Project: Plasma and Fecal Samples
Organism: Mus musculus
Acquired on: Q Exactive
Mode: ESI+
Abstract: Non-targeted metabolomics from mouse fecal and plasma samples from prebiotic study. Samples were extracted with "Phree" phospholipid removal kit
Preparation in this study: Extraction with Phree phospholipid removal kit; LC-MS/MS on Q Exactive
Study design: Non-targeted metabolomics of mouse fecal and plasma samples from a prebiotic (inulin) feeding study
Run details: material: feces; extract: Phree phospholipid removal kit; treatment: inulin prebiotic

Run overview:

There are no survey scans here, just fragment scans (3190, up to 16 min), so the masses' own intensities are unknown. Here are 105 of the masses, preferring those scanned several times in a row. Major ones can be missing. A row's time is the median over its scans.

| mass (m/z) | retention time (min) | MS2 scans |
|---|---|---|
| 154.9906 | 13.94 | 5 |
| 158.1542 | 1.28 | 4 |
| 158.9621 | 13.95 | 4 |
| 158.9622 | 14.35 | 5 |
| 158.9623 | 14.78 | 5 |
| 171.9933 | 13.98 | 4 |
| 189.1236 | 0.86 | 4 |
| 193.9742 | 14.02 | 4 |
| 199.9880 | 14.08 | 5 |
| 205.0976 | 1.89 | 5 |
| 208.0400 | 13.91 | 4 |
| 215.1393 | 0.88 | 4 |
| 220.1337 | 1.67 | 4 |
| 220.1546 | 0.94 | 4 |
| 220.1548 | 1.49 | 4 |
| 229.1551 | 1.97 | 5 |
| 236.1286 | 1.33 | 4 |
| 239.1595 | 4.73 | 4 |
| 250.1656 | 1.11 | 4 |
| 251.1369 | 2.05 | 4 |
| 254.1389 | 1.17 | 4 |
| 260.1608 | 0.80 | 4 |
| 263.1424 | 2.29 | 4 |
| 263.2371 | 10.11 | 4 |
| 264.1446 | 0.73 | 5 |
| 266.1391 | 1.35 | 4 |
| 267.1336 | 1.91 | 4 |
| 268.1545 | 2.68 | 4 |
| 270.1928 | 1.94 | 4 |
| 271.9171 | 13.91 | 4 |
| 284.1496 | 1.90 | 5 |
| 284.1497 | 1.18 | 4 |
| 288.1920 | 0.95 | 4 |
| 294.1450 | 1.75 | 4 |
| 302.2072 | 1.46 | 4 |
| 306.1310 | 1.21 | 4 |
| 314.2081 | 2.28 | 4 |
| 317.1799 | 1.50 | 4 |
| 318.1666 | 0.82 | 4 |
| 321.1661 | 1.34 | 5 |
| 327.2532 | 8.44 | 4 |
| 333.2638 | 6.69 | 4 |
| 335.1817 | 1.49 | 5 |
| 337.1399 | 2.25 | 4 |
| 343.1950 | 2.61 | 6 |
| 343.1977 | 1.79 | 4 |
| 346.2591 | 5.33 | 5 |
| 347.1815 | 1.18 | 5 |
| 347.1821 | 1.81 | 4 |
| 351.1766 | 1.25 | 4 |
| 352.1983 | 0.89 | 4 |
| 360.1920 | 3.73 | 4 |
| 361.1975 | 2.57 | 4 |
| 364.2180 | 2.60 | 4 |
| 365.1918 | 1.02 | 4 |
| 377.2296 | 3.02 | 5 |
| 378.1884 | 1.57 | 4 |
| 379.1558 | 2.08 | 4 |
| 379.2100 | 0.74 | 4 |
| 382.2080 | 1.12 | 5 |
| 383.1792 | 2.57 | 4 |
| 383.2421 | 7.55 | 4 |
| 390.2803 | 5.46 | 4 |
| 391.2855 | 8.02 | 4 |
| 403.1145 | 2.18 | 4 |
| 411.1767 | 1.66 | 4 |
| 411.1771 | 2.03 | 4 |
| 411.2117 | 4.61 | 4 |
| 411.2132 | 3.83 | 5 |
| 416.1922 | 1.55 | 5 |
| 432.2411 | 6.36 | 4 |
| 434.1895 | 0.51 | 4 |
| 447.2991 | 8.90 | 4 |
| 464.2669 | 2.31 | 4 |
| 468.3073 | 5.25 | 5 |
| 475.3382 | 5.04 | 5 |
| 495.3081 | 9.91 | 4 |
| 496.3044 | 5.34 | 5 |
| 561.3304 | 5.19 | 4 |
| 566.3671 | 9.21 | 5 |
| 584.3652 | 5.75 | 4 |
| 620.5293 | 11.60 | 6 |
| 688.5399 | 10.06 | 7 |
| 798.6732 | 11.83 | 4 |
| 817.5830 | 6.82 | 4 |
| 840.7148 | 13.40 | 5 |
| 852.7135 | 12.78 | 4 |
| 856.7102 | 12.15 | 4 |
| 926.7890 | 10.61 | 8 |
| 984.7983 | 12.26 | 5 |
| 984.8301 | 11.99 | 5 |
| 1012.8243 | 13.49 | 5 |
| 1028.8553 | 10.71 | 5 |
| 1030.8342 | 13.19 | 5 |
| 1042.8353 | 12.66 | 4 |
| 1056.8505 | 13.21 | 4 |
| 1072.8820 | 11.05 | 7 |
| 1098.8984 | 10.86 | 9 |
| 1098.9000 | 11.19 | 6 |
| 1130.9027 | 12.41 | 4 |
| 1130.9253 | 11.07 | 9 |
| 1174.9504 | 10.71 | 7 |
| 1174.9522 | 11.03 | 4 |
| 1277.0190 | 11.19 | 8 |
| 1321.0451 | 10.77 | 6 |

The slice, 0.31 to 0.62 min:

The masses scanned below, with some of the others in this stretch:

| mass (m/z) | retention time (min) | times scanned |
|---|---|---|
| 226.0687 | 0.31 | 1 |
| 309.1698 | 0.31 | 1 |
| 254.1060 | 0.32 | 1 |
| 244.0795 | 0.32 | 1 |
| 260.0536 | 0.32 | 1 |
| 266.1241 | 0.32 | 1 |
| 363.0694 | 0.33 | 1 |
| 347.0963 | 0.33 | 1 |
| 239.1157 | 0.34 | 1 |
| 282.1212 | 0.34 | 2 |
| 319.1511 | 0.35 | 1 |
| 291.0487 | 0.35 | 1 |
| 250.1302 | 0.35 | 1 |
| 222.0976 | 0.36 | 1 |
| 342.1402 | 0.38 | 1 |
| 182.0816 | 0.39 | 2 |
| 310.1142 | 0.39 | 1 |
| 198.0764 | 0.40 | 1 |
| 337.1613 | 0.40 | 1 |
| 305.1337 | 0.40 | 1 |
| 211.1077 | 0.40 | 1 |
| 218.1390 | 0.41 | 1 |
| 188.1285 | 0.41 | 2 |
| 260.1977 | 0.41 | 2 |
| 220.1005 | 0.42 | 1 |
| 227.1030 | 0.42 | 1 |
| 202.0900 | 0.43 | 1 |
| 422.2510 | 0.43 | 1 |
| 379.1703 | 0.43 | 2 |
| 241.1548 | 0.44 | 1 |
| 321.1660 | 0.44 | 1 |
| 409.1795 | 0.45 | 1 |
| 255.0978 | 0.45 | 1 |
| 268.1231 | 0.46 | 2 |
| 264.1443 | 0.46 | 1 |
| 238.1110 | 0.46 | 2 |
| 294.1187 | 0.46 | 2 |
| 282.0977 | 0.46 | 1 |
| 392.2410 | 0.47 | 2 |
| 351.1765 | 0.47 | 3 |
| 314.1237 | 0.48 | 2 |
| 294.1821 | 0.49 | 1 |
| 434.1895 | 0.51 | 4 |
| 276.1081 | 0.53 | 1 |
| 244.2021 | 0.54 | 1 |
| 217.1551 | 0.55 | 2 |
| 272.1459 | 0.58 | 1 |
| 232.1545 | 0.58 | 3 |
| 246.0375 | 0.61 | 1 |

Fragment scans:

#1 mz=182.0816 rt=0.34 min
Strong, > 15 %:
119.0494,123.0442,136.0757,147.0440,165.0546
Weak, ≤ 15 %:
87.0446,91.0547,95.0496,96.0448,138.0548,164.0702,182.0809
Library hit: Tyrosine; C9H11NO3; [M+H]+; NC(Cc1ccc(O)cc1)C(=O)O.
Peak assignments:
91.0547 = C7H7+ loss of C2H5NO3
95.0496 = C6H7O+ loss of C3H5NO2
119.0494 = C8H7O+ loss of CH5NO2
123.0442 = C7H7O2+ loss of C2H5NO
136.0757 = C8H10NO+ loss of CH2O2
147.0440 = C9H7O2+ loss of H2O + NH3
165.0546 = C9H9O3+ loss of NH3
182.0809 = C9H12NO3+ precursor

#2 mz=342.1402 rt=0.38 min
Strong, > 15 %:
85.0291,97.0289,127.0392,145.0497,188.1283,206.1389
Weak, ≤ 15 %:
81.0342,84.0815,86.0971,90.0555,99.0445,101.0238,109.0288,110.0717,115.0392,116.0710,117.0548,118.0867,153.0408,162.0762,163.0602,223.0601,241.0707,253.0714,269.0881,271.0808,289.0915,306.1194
Ion formula C12H24NO10+; adduct and structure open.
Peak assignments:
81.0342 = C5H5O+
85.0291 = C4H5O2+
97.0289 = C5H5O2+
99.0445 = C5H7O2+
109.0288 = C6H5O2+
127.0392 = C6H7O3+
145.0497 = C6H9O4+
163.0602 = C6H11O5+
188.1283 = C9H18NO3+
206.1389 = C9H20NO4+
289.0915 = C12H17O8+ loss of 2 H2O + NH3
306.1194 = C12H20NO8+ loss of 2 H2O

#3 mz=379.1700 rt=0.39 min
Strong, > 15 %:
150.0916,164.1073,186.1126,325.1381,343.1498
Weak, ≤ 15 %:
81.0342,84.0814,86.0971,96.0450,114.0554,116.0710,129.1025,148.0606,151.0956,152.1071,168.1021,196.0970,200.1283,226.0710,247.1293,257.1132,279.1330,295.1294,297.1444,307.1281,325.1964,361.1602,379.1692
Ion C15H27N2O9+, likely [M+H]+ of C15H26N2O9; structure open.
Peak assignments:
81.0342 = C5H5O+
84.0814 = C5H10N+
86.0971 = C5H12N+
96.0450 = C5H6NO+
116.0710 = C5H10NO2+
129.1025 = C6H13N2O+
148.0606 = C5H10NO4+
150.0916 = C9H12NO+
152.1071 = C9H14NO+
164.1073 = C10H14NO+
168.1021 = C9H14NO2+
186.1126 = C9H16NO3+
200.1283 = C10H18NO3+
247.1293 = C10H19N2O5+
295.1294 = C14H19N2O5+
343.1498 = C15H23N2O7+ loss of 2 H2O
361.1602 = C15H25N2O8+ loss of H2O
379.1692 = C15H27N2O9+ precursor
Candidates for C15H26N2O9 [M+H]+, with the chance of each:
17% CC(C)C(NCC1(O)OCC(O)C1O)C(=O)NC(CCC(=O)O)C(=O)O (in silico)
83% not listed

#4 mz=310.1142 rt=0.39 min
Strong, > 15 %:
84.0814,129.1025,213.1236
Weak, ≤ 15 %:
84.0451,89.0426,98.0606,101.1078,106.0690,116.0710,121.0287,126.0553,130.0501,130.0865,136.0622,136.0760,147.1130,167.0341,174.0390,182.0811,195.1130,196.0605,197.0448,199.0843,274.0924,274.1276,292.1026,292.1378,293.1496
Ion C11H20NO9+, likely [M+H]+ of C11H19NO9; structure open. This scan alone may not settle the call.
Peak assignments:
84.0814 = C5H10N+
98.0606 = C5H8NO+
116.0710 = C5H10NO2+
121.0287 = C7H5O2+
126.0553 = C6H8NO2+
130.0865 = C6H12NO2+
136.0760 = C8H10NO+
167.0341 = C8H7O4+
274.0924 = C11H16NO7+ loss of 2 H2O
Candidates for C11H19NO9 [M+H]+, with the chance of each:
15% N-acetylneuraminate, CC(=O)NC1C(O)CC(O)(C(=O)O)OC1C(O)C(O)CO
9% Aceneuramic acid, CC(=O)NC(C(O)CC(=O)C(=O)O)C(O)C(O)C(O)CO
5% CC(=O)NC1C(O)CC2(OC1C(O)C(O)CO)OC2(O)O
3% CC(=O)NC1C(C(=O)O)OC(C(O)C(O)CO)C(O)C1O
3% CC(=O)NC(C(O)C(O)CO)C1OC(O)(C(=O)O)CC1O
65% not listed

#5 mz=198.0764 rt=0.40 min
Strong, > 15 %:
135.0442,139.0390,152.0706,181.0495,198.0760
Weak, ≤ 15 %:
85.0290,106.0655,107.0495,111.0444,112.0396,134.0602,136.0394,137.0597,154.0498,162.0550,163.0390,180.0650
Neutral formula C9H11NO4 ([M+H]+); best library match dopa, SMILES NC(Cc1ccc(O)c(O)c1)C(=O)O.
Peak assignments:
107.0495 = C7H7O+ loss of C2H5NO3
111.0444 = C6H7O2+ loss of C3H5NO2
134.0602 = C8H8NO+ loss of CH2O2 + H2O
135.0442 = C8H7O2+ loss of CH5NO2
137.0597 = C8H9O2+ loss of CH3NO2
139.0390 = C7H7O3+ loss of C2H5NO
152.0706 = C8H10NO2+ loss of CH2O2
163.0390 = C9H7O3+ loss of H2O + NH3
181.0495 = C9H9O4+ loss of NH3
198.0760 = C9H12NO4+ precursor

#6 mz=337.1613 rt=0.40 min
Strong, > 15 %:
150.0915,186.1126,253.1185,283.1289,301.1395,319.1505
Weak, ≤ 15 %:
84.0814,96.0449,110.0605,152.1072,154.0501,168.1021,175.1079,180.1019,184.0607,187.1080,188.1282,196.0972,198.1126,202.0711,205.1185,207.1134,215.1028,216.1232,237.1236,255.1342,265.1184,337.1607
Ion C13H25N2O8+, likely [M+H]+ of C13H24N2O8; structure open.
Peak assignments:
84.0814 = C5H10N+
150.0915 = C9H12NO+
152.1072 = C9H14NO+
154.0501 = C7H8NO3+
168.1021 = C9H14NO2+
175.1079 = C7H15N2O3+
184.0607 = C8H10NO4+
186.1126 = C9H16NO3+
187.1080 = C8H15N2O3+
188.1282 = C9H18NO3+
196.0972 = C10H14NO3+
198.1126 = C10H16NO3+
202.0711 = C8H12NO5+
205.1185 = C8H17N2O4+
207.1134 = C11H15N2O2+
215.1028 = C9H15N2O4+
216.1232 = C10H18NO4+
237.1236 = C12H17N2O3+
253.1185 = C12H17N2O4+
255.1342 = C12H19N2O4+
265.1184 = C13H17N2O4+
283.1289 = C13H19N2O5+ loss of 3 H2O
301.1395 = C13H21N2O6+ loss of 2 H2O
319.1505 = C13H23N2O7+ loss of H2O
337.1607 = C13H25N2O8+ precursor
Candidates for C13H24N2O8 [M+H]+, with the chance of each:
7% CC(C)C(NC(=O)CNC(C=O)C(O)C(O)C(O)CO)C(=O)O (in silico)
3% N(alpha)-formyl-N(epsilon)-fructosyllysine, O=CNC(CCCCNCC(=O)C(O)C(O)C(O)CO)C(=O)O
90% not listed

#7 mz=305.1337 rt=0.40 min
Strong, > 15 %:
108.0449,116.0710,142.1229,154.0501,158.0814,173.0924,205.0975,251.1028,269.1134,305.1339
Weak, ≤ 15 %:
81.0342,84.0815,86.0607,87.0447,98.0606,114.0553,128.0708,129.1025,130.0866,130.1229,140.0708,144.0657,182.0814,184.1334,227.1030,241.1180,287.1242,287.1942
Best ion formula, uncertain: C12H21N2O7+.
Peak assignments:
81.0342 = C5H5O+
84.0815 = C5H10N+
86.0607 = C4H8NO+
87.0447 = C4H7O2+
98.0606 = C5H8NO+
108.0449 = C6H6NO+
114.0553 = C5H8NO2+
116.0710 = C5H10NO2+
128.0708 = C6H10NO2+
129.1025 = C6H13N2O+
130.0866 = C6H12NO2+
130.1229 = C7H16NO+
140.0708 = C7H10NO2+
142.1229 = C8H16NO+
144.0657 = C6H10NO3+
154.0501 = C7H8NO3+
158.0814 = C7H12NO3+
173.0924 = C7H13N2O3+
182.0814 = C9H12NO3+
184.1334 = C10H18NO2+
205.0975 = C11H13N2O2+
227.1030 = C10H15N2O4+ loss of C2H6O3
241.1180 = C11H17N2O4+ loss of CH2O2 + H2O
251.1028 = C12H15N2O4+ loss of 3 H2O
269.1134 = C12H17N2O5+ loss of 2 H2O
287.1242 = C12H19N2O6+ loss of H2O
305.1339 = C12H21N2O7+ precursor

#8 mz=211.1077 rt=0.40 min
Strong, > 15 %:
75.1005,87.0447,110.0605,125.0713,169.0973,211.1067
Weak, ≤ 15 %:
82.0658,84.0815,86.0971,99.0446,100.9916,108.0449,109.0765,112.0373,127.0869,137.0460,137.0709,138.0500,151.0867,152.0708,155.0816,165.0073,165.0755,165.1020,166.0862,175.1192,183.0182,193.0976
Ion C10H15N2O3+, likely [M+H]+ of C10H14N2O3; structure open.
Peak assignments:
82.0658 = C5H8N+
84.0815 = C5H10N+
86.0971 = C5H12N+
87.0447 = C4H7O2+
99.0446 = C5H7O2+
108.0449 = C6H6NO+
109.0765 = C6H9N2+
110.0605 = C6H8NO+
125.0713 = C6H9N2O+ loss of C4H6O2
127.0869 = C6H11N2O+ loss of C4H4O2
137.0709 = C7H9N2O+ loss of C3H6O2
151.0867 = C8H11N2O+ loss of C2H4O2
152.0708 = C8H10NO2+ loss of C2H5NO
155.0816 = C7H11N2O2+ loss of C3H4O
165.1020 = C9H13N2O+ loss of CH2O2
166.0862 = C9H12NO2+ loss of CH3NO
169.0973 = C8H13N2O2+ loss of C2H2O
193.0976 = C10H13N2O2+ loss of H2O
211.1067 = C10H15N2O3+ precursor

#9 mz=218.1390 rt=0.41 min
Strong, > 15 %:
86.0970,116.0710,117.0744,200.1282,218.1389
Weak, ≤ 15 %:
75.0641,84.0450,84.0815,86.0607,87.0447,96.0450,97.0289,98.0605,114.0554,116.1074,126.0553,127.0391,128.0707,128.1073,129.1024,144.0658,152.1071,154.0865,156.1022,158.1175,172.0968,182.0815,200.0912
Ion formula C10H20NO4+; adduct and structure open.
Peak assignments:
84.0450 = C4H6NO+
84.0815 = C5H10N+
86.0607 = C4H8NO+
86.0970 = C5H12N+
87.0447 = C4H7O2+
96.0450 = C5H6NO+
97.0289 = C5H5O2+
98.0605 = C5H8NO+
114.0554 = C5H8NO2+
116.0710 = C5H10NO2+
116.1074 = C6H14NO+
128.0707 = C6H10NO2+ loss of C4H10O2
128.1073 = C7H14NO+ loss of C3H6O3
144.0658 = C6H10NO3+ loss of C4H10O
152.1071 = C9H14NO+
154.0865 = C8H12NO2+
156.1022 = C8H14NO2+ loss of C2H6O2
158.1175 = C8H16NO2+ loss of C2H4O2
172.0968 = C8H14NO3+ loss of C2H6O
200.1282 = C10H18NO3+ loss of H2O
218.1389 = C10H20NO4+ precursor

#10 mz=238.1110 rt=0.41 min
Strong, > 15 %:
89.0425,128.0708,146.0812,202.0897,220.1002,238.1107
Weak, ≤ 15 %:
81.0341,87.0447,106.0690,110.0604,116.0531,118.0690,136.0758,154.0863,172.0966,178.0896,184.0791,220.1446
Ion C9H20NO4S+, likely [M+H]+ of C9H19NO4S; structure open.
Peak assignments:
89.0425 = C4H9S+
106.0690 = C4H12NS+
110.0604 = C6H8NO+
128.0708 = C6H10NO2+
146.0812 = C6H12NO3+ loss of C3H8OS
154.0863 = C8H12NO2+
184.0791 = C9H14NOS+ loss of 3 H2O
202.0897 = C9H16NO2S+ loss of 2 H2O
220.1002 = C9H18NO3S+ loss of H2O
238.1107 = C9H20NO4S+ precursor
Candidates for C9H19NO4S [M+H]+, with the chance of each:
19% CSCCCNCC(=O)C(O)C(O)CO (in silico)
81% not listed

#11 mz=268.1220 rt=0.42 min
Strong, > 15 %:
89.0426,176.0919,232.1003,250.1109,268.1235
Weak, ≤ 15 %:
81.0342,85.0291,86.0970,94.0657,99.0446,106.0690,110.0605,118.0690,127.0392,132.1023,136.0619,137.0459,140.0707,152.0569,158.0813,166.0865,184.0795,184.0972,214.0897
Ion C10H22NO5S+, likely [M+H]+ of C10H21NO5S; structure open. Likely class: Organooxygen compounds.
Peak assignments:
89.0426 = C4H9S+
106.0690 = C4H12NS+
140.0707 = C7H10NO2+
158.0813 = C7H12NO3+
176.0919 = C7H14NO4+ loss of C3H8OS
184.0795 = C9H14NOS+
214.0897 = C10H16NO2S+ loss of 3 H2O
232.1003 = C10H18NO3S+ loss of 2 H2O
250.1109 = C10H20NO4S+ loss of H2O
268.1235 = C10H22NO5S+ precursor
Candidates for C10H21NO5S [M+H]+, with the chance of each:
32% CSCCCNC(C=O)C(O)C(O)C(O)CO
12% CSCCCNCC(=O)C(O)C(O)C(O)CO (in silico)
56% not listed

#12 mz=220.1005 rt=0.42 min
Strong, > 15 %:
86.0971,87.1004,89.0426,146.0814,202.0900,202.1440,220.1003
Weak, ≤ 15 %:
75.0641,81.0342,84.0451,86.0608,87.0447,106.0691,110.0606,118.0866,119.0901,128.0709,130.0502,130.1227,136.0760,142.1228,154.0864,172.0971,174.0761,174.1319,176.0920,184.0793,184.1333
Elutes with scan 10, and together they fit one molecule, C9H19NO4S, as [M+H]+ there and [M+H-H2O]+ here. So this ion is probably C9H18NO3S+.
Peak assignments:
81.0342 = C5H5O+
84.0451 = C4H6NO+
86.0971 = C5H12N+
89.0426 = C4H9S+
110.0606 = C6H8NO+
128.0709 = C6H10NO2+ loss of C3H8OS
130.0502 = C5H8NO3+ loss of C4H10S
142.1228 = C8H16NO+ loss of CH2O2S
146.0814 = C6H12NO3+ loss of C3H6S
154.0864 = C8H12NO2+
184.0793 = C9H14NOS+ loss of 2 H2O
202.0900 = C9H16NO2S+ loss of H2O
220.1003 = C9H18NO3S+ precursor
Candidates for C9H17NO3S [M+H]+, with the chance of each:
41% 5-(3-methylsulfanylpropylamino)-5-oxopentanoic acid, CSCCCNC(=O)CCCC(=O)O
59% not listed

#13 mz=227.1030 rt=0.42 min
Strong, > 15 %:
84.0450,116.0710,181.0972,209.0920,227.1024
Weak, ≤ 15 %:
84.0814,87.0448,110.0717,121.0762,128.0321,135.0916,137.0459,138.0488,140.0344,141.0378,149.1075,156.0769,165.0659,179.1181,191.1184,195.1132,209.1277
Ion C10H15N2O4+, likely [M+H]+ of C10H14N2O4; structure open.
Peak assignments:
84.0450 = C4H6NO+
84.0814 = C5H10N+
116.0710 = C5H10NO2+
181.0972 = C9H13N2O2+ loss of CH2O2
209.0920 = C10H13N2O3+ loss of H2O
227.1024 = C10H15N2O4+ precursor
Candidates for C10H14N2O4 [M+H]+, with the chance of each:
26% PyroGlu-Pro, O=C1CCC(C(=O)N2CCCC2C(=O)O)N1
5% CC1=NC(C(=O)N2CCCC2C(=O)O)CO1
3% Cyclo(Pro-Glu), O=C(O)CCC1NC(=O)C2CCCN2C1=O
66% not listed

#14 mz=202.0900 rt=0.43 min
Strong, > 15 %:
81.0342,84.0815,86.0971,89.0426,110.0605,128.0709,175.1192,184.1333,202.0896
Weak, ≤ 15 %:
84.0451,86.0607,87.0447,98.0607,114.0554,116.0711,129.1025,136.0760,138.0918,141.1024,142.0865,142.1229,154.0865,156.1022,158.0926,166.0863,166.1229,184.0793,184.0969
Appears at about the same time as scan 10, and the two masses fit one molecule, C9H19NO4S, as [M+H]+ there and [M+H-2H2O]+ here. That would make the ion C9H16NO2S+.
Peak assignments:
81.0342 = C5H5O+
84.0451 = C4H6NO+
84.0815 = C5H10N+
86.0607 = C4H8NO+
86.0971 = C5H12N+
87.0447 = C4H7O2+
89.0426 = C4H9S+
98.0607 = C5H8NO+
110.0605 = C6H8NO+ loss of C3H8OS
114.0554 = C5H8NO2+ loss of C4H8S
116.0711 = C5H10NO2+ loss of C4H6S
128.0709 = C6H10NO2+ loss of C3H6S
136.0760 = C8H10NO+
138.0918 = C8H12NO+ loss of CH4OS
142.0865 = C7H12NO2+ loss of C2H4S
142.1229 = C8H16NO+ loss of COS
154.0865 = C8H12NO2+ loss of CH4S
156.1022 = C8H14NO2+ loss of CH2S
166.0863 = C9H12NO2+
184.0793 = C9H14NOS+ loss of H2O
202.0896 = C9H16NO2S+ precursor

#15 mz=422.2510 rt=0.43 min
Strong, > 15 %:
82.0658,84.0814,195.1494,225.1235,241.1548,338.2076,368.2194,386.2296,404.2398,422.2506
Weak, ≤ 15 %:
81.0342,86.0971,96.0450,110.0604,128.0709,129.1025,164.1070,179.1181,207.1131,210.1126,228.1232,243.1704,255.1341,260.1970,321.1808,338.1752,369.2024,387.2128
Ion C18H36N3O8+, likely [M+H]+ of C18H35N3O8; structure open.
Peak assignments:
81.0342 = C5H5O+
82.0658 = C5H8N+
84.0814 = C5H10N+
86.0971 = C5H12N+
110.0604 = C6H8NO+
129.1025 = C6H13N2O+
179.1181 = C10H15N2O+
195.1494 = C11H19N2O+
207.1131 = C11H15N2O2+
210.1126 = C11H16NO3+
225.1235 = C11H17N2O3+
228.1232 = C11H18NO4+
241.1548 = C12H21N2O3+
243.1704 = C12H23N2O3+
260.1970 = C12H26N3O3+
321.1808 = C17H25N2O4+
338.2076 = C17H28N3O4+
368.2194 = C18H30N3O5+ loss of 3 H2O
369.2024 = C18H29N2O6+ loss of 2 H2O + NH3
386.2296 = C18H32N3O6+ loss of 2 H2O
387.2128 = C18H31N2O7+ loss of H2O + NH3
404.2398 = C18H34N3O7+ loss of H2O
422.2506 = C18H36N3O8+ precursor

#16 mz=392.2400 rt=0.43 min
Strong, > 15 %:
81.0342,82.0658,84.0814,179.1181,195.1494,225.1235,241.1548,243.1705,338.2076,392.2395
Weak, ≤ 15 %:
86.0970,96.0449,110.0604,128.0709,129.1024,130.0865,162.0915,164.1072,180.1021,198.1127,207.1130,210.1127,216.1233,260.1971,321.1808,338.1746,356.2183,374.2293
Neutral losses: 3 H2O to 338.2076, C5H8O4 to 260.1971. Fragments with one fitting formula: 110.0604 C6H8NO+, 96.0449 C5H6NO+, 84.0814 C5H10N+, 82.0658 C5H8N+, 81.0342 C5H5O+. Often a marker: 84.0814 (lysine or pipecolate immonium); isomers are possible. Tentative formulas, best first: C17H34N3O7+, score 0.44.

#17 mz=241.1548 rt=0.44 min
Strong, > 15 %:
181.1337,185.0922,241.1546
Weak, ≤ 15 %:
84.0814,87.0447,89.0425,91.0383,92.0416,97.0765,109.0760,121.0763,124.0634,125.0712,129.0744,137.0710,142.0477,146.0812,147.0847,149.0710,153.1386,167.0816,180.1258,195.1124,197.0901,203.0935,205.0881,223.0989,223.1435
[M+H]+ of C12H20N2O3; a weak lead is Pirbuterol, CC(C)(C)NCC(O)c1ccc(O)c(CO)n1 or something close to it.
Peak assignments:
91.0383 = C3H7O3+
121.0763 = C7H9N2+
125.0712 = C6H9N2O+
137.0710 = C7H9N2O+
146.0812 = C6H12NO3+ loss of C6H9N
167.0816 = C8H11N2O2+ loss of C4H10O
181.1337 = C10H17N2O+ loss of C2H4O2
185.0922 = C8H13N2O3+ loss of C4H8
241.1546 = C12H21N2O3+ precursor

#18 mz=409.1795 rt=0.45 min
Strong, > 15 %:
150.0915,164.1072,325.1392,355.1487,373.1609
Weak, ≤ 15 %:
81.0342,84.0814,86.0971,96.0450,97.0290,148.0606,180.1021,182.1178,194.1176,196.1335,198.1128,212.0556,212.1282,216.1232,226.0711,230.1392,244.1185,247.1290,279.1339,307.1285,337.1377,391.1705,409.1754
Ion C16H29N2O10+, likely [M+H]+ of C16H28N2O10; structure open. Likely class: Carboxylic acids and derivatives.
Peak assignments:
86.0971 = C5H12N+
96.0450 = C5H6NO+
148.0606 = C5H10NO4+
150.0915 = C9H12NO+
164.1072 = C10H14NO+
182.1178 = C10H16NO2+
198.1128 = C10H16NO3+
212.0556 = C9H10NO5+
212.1282 = C11H18NO3+
216.1232 = C10H18NO4+
230.1392 = C11H20NO4+
247.1290 = C10H19N2O5+
307.1285 = C15H19N2O5+
325.1392 = C15H21N2O6+
373.1609 = C16H25N2O8+ loss of 2 H2O
391.1705 = C16H27N2O9+ loss of H2O
Candidates for C16H28N2O10 [M+H]+, with the chance of each:
35% N-(1-deoxyfructos-1-yl)-isoleucyl-aspartate, CCC(C)C(NCC1(O)OCC(O)C(O)C1O)C(=O)NC(CC(=O)O)C(=O)O
5% N-(1-deoxyfructos-1-yl)-valyl-glutamate, CC(C)C(NCC1(O)OCC(O)C(O)C1O)C(=O)NC(CCC(=O)O)C(=O)O
4% CC(C)CC(NCC(=O)C(O)C(O)C(O)CO)C(=O)NC(CC(=O)O)C(=O)O (in silico)
56% not listed

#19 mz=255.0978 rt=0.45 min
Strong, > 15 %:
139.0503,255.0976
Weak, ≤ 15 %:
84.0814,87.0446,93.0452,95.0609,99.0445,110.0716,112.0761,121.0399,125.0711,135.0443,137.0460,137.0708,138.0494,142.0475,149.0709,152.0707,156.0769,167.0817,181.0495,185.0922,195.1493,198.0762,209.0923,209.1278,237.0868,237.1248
Ion formula C11H15N2O5+; adduct and structure open.
Peak assignments:
121.0399 = C6H5N2O+
125.0711 = C6H9N2O+
139.0503 = C6H7N2O2+
152.0707 = C8H10NO2+
181.0495 = C9H9O4+ loss of C2H6N2O
185.0922 = C8H13N2O3+ loss of C3H2O2
198.0762 = C9H12NO4+ loss of C2H3NO
209.0923 = C10H13N2O3+ loss of CH2O2
255.0976 = C11H15N2O5+ precursor

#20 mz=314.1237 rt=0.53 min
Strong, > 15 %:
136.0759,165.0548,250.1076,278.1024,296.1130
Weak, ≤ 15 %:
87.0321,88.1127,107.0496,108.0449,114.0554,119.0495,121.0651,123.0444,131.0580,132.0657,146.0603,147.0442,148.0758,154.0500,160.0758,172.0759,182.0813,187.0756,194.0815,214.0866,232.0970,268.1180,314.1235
Ion C14H20NO7+, likely [M+H]+ of C14H19NO7; structure open. Likely class: Carboxylic acids and derivatives.
Peak assignments:
88.1127 = C5H14N+
107.0496 = C7H7O+
114.0554 = C5H8NO2+
119.0495 = C8H7O+
123.0444 = C7H7O2+
132.0657 = C5H10NO3+
136.0759 = C8H10NO+
147.0442 = C9H7O2+
148.0758 = C9H10NO+
154.0500 = C7H8NO3+
160.0758 = C10H10NO+
165.0548 = C9H9O3+
182.0813 = C9H12NO3+
214.0866 = C13H12NO2+
250.1076 = C13H16NO4+ loss of CH2O2 + H2O
268.1180 = C13H18NO5+ loss of CH2O2
278.1024 = C14H16NO5+ loss of 2 H2O
296.1130 = C14H18NO6+ loss of H2O
314.1235 = C14H20NO7+ precursor
Candidates for C14H19NO7 [M+H]+, with the chance of each:
13% O=C(O)C(Cc1ccc(O)cc1)NCC1(O)OCC(O)C1O (in silico)
6% O=C(O)C(Cc1ccc(O)cc1)NCC(=O)C(O)C(O)CO (in silico)
81% not listed

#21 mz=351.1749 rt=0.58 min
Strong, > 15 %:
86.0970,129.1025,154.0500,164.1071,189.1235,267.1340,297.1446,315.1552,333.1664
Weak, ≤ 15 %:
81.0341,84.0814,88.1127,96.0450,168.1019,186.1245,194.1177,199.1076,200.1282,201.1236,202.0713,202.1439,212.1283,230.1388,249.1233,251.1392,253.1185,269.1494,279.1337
Ion C14H27N2O8+, likely [M+H]+ of C14H26N2O8; structure open. Likely class: Carboxylic acids and derivatives.
Peak assignments:
84.0814 = C5H10N+
86.0970 = C5H12N+
88.1127 = C5H14N+
96.0450 = C5H6NO+
129.1025 = C6H13N2O+
154.0500 = C7H8NO3+
164.1071 = C10H14NO+
189.1235 = C8H17N2O3+
200.1282 = C10H18NO3+
201.1236 = C9H17N2O3+
202.0713 = C8H12NO5+
202.1439 = C10H20NO3+
212.1283 = C11H18NO3+
230.1388 = C11H20NO4+
249.1233 = C13H17N2O3+
251.1392 = C13H19N2O3+
253.1185 = C12H17N2O4+
267.1340 = C13H19N2O4+
269.1494 = C13H21N2O4+
279.1337 = C14H19N2O4+
297.1446 = C14H21N2O5+ loss of 3 H2O
315.1552 = C14H23N2O6+ loss of 2 H2O
333.1664 = C14H25N2O7+ loss of H2O
Candidates for C14H26N2O8 [M+H]+, with the chance of each:
10% CC(C)CC(NCC(=O)C(O)C(O)C(O)CO)C(=O)NCC(=O)O (in silico)
3% CC(C)CC(NC(C=O)C(O)C(O)C(O)CO)C(=O)NCC(=O)O (in silico)
87% not listed

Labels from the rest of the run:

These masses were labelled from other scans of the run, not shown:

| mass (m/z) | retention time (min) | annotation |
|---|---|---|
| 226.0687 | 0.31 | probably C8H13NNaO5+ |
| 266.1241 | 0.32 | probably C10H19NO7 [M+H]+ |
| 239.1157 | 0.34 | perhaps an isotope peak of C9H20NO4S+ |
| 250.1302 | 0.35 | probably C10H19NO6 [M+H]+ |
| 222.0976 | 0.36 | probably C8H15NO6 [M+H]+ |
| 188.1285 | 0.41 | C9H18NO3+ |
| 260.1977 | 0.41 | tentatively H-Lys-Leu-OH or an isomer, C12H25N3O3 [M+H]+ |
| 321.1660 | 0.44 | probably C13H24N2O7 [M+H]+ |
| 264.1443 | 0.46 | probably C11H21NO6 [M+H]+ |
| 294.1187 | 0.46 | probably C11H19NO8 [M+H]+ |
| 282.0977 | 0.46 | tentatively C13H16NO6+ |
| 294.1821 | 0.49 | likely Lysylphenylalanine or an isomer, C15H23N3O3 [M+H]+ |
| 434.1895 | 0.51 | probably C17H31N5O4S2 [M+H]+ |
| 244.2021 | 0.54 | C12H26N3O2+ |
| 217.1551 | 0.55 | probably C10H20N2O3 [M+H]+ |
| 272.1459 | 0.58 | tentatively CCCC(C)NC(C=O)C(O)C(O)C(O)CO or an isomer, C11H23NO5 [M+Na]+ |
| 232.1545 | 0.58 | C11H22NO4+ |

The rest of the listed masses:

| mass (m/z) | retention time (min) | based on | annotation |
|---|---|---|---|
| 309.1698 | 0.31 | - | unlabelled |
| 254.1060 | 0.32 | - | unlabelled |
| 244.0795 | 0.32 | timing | probably [M+Na]+ of the molecule that gives 222.0976 (C8H15NO6) |
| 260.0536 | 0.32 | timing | probably [M+K]+ of the molecule that gives 222.0976 (C8H15NO6) |
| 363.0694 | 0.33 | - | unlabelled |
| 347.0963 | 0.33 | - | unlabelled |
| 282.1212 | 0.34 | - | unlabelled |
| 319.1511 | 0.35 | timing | probably [M+H-H2O]+ of the molecule that gives 337.1613 (C13H24N2O8) |
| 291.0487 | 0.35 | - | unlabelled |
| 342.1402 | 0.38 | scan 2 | C12H24NO10+ |
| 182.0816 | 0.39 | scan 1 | putatively Tyrosine, C9H11NO3 [M+H]+ |
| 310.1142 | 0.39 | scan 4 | probably C11H19NO9 [M+H]+ |
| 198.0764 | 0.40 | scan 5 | putatively dopa, C9H11NO4 [M+H]+ |
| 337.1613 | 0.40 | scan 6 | probably C13H24N2O8 [M+H]+ |
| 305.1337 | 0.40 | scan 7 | tentatively C12H21N2O7+ |
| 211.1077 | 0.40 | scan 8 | probably C10H14N2O3 [M+H]+ |
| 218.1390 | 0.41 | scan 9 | C10H20NO4+ |
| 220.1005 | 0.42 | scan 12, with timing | probably [M+H-H2O]+ of the molecule that gives 238.1110 (C9H19NO4S) |
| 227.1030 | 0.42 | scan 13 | probably C10H14N2O4 [M+H]+ |
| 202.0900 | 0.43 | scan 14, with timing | probably [M+H-2H2O]+ of the molecule that gives 238.1110 (C9H19NO4S) |
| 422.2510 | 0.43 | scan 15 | probably C18H35N3O8 [M+H]+ |
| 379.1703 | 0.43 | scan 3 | probably C15H26N2O9 [M+H]+ |
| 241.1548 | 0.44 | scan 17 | tentatively Pirbuterol or an isomer, C12H20N2O3 [M+H]+ |
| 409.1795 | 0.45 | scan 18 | probably C16H28N2O10 [M+H]+ |
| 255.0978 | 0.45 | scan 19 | C11H15N2O5+ |
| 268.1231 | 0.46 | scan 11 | probably C10H21NO5S [M+H]+ |
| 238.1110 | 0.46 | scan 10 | probably C9H19NO4S [M+H]+ |
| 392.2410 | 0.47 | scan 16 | unlabelled |
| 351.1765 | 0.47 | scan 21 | probably C14H26N2O8 [M+H]+ |
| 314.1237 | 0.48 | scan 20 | probably C14H19NO7 [M+H]+ |
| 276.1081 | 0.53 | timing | probably [M+H-H2O]+ of the molecule that gives 294.1187 (C11H19NO8) |
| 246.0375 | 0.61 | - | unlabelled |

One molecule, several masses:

- At 0.36 min, 3 masses probably come from one molecule, C8H15NO6: 222.0976 [M+H]+, 244.0795 [M+Na]+ and 260.0536 [M+K]+.
- At 0.40 min, 2 masses probably come from one molecule, C13H24N2O8: 337.1613 [M+H]+ and 319.1511 [M+H-H2O]+.
- At 0.46 min, 3 masses probably come from one molecule, C9H19NO4S: 238.1110 [M+H]+, 220.1005 [M+H-H2O]+ and 202.0900 [M+H-2H2O]+.
- At 0.46 min, 2 masses probably come from one molecule, C11H19NO8: 294.1187 [M+H]+ and 276.1081 [M+H-H2O]+.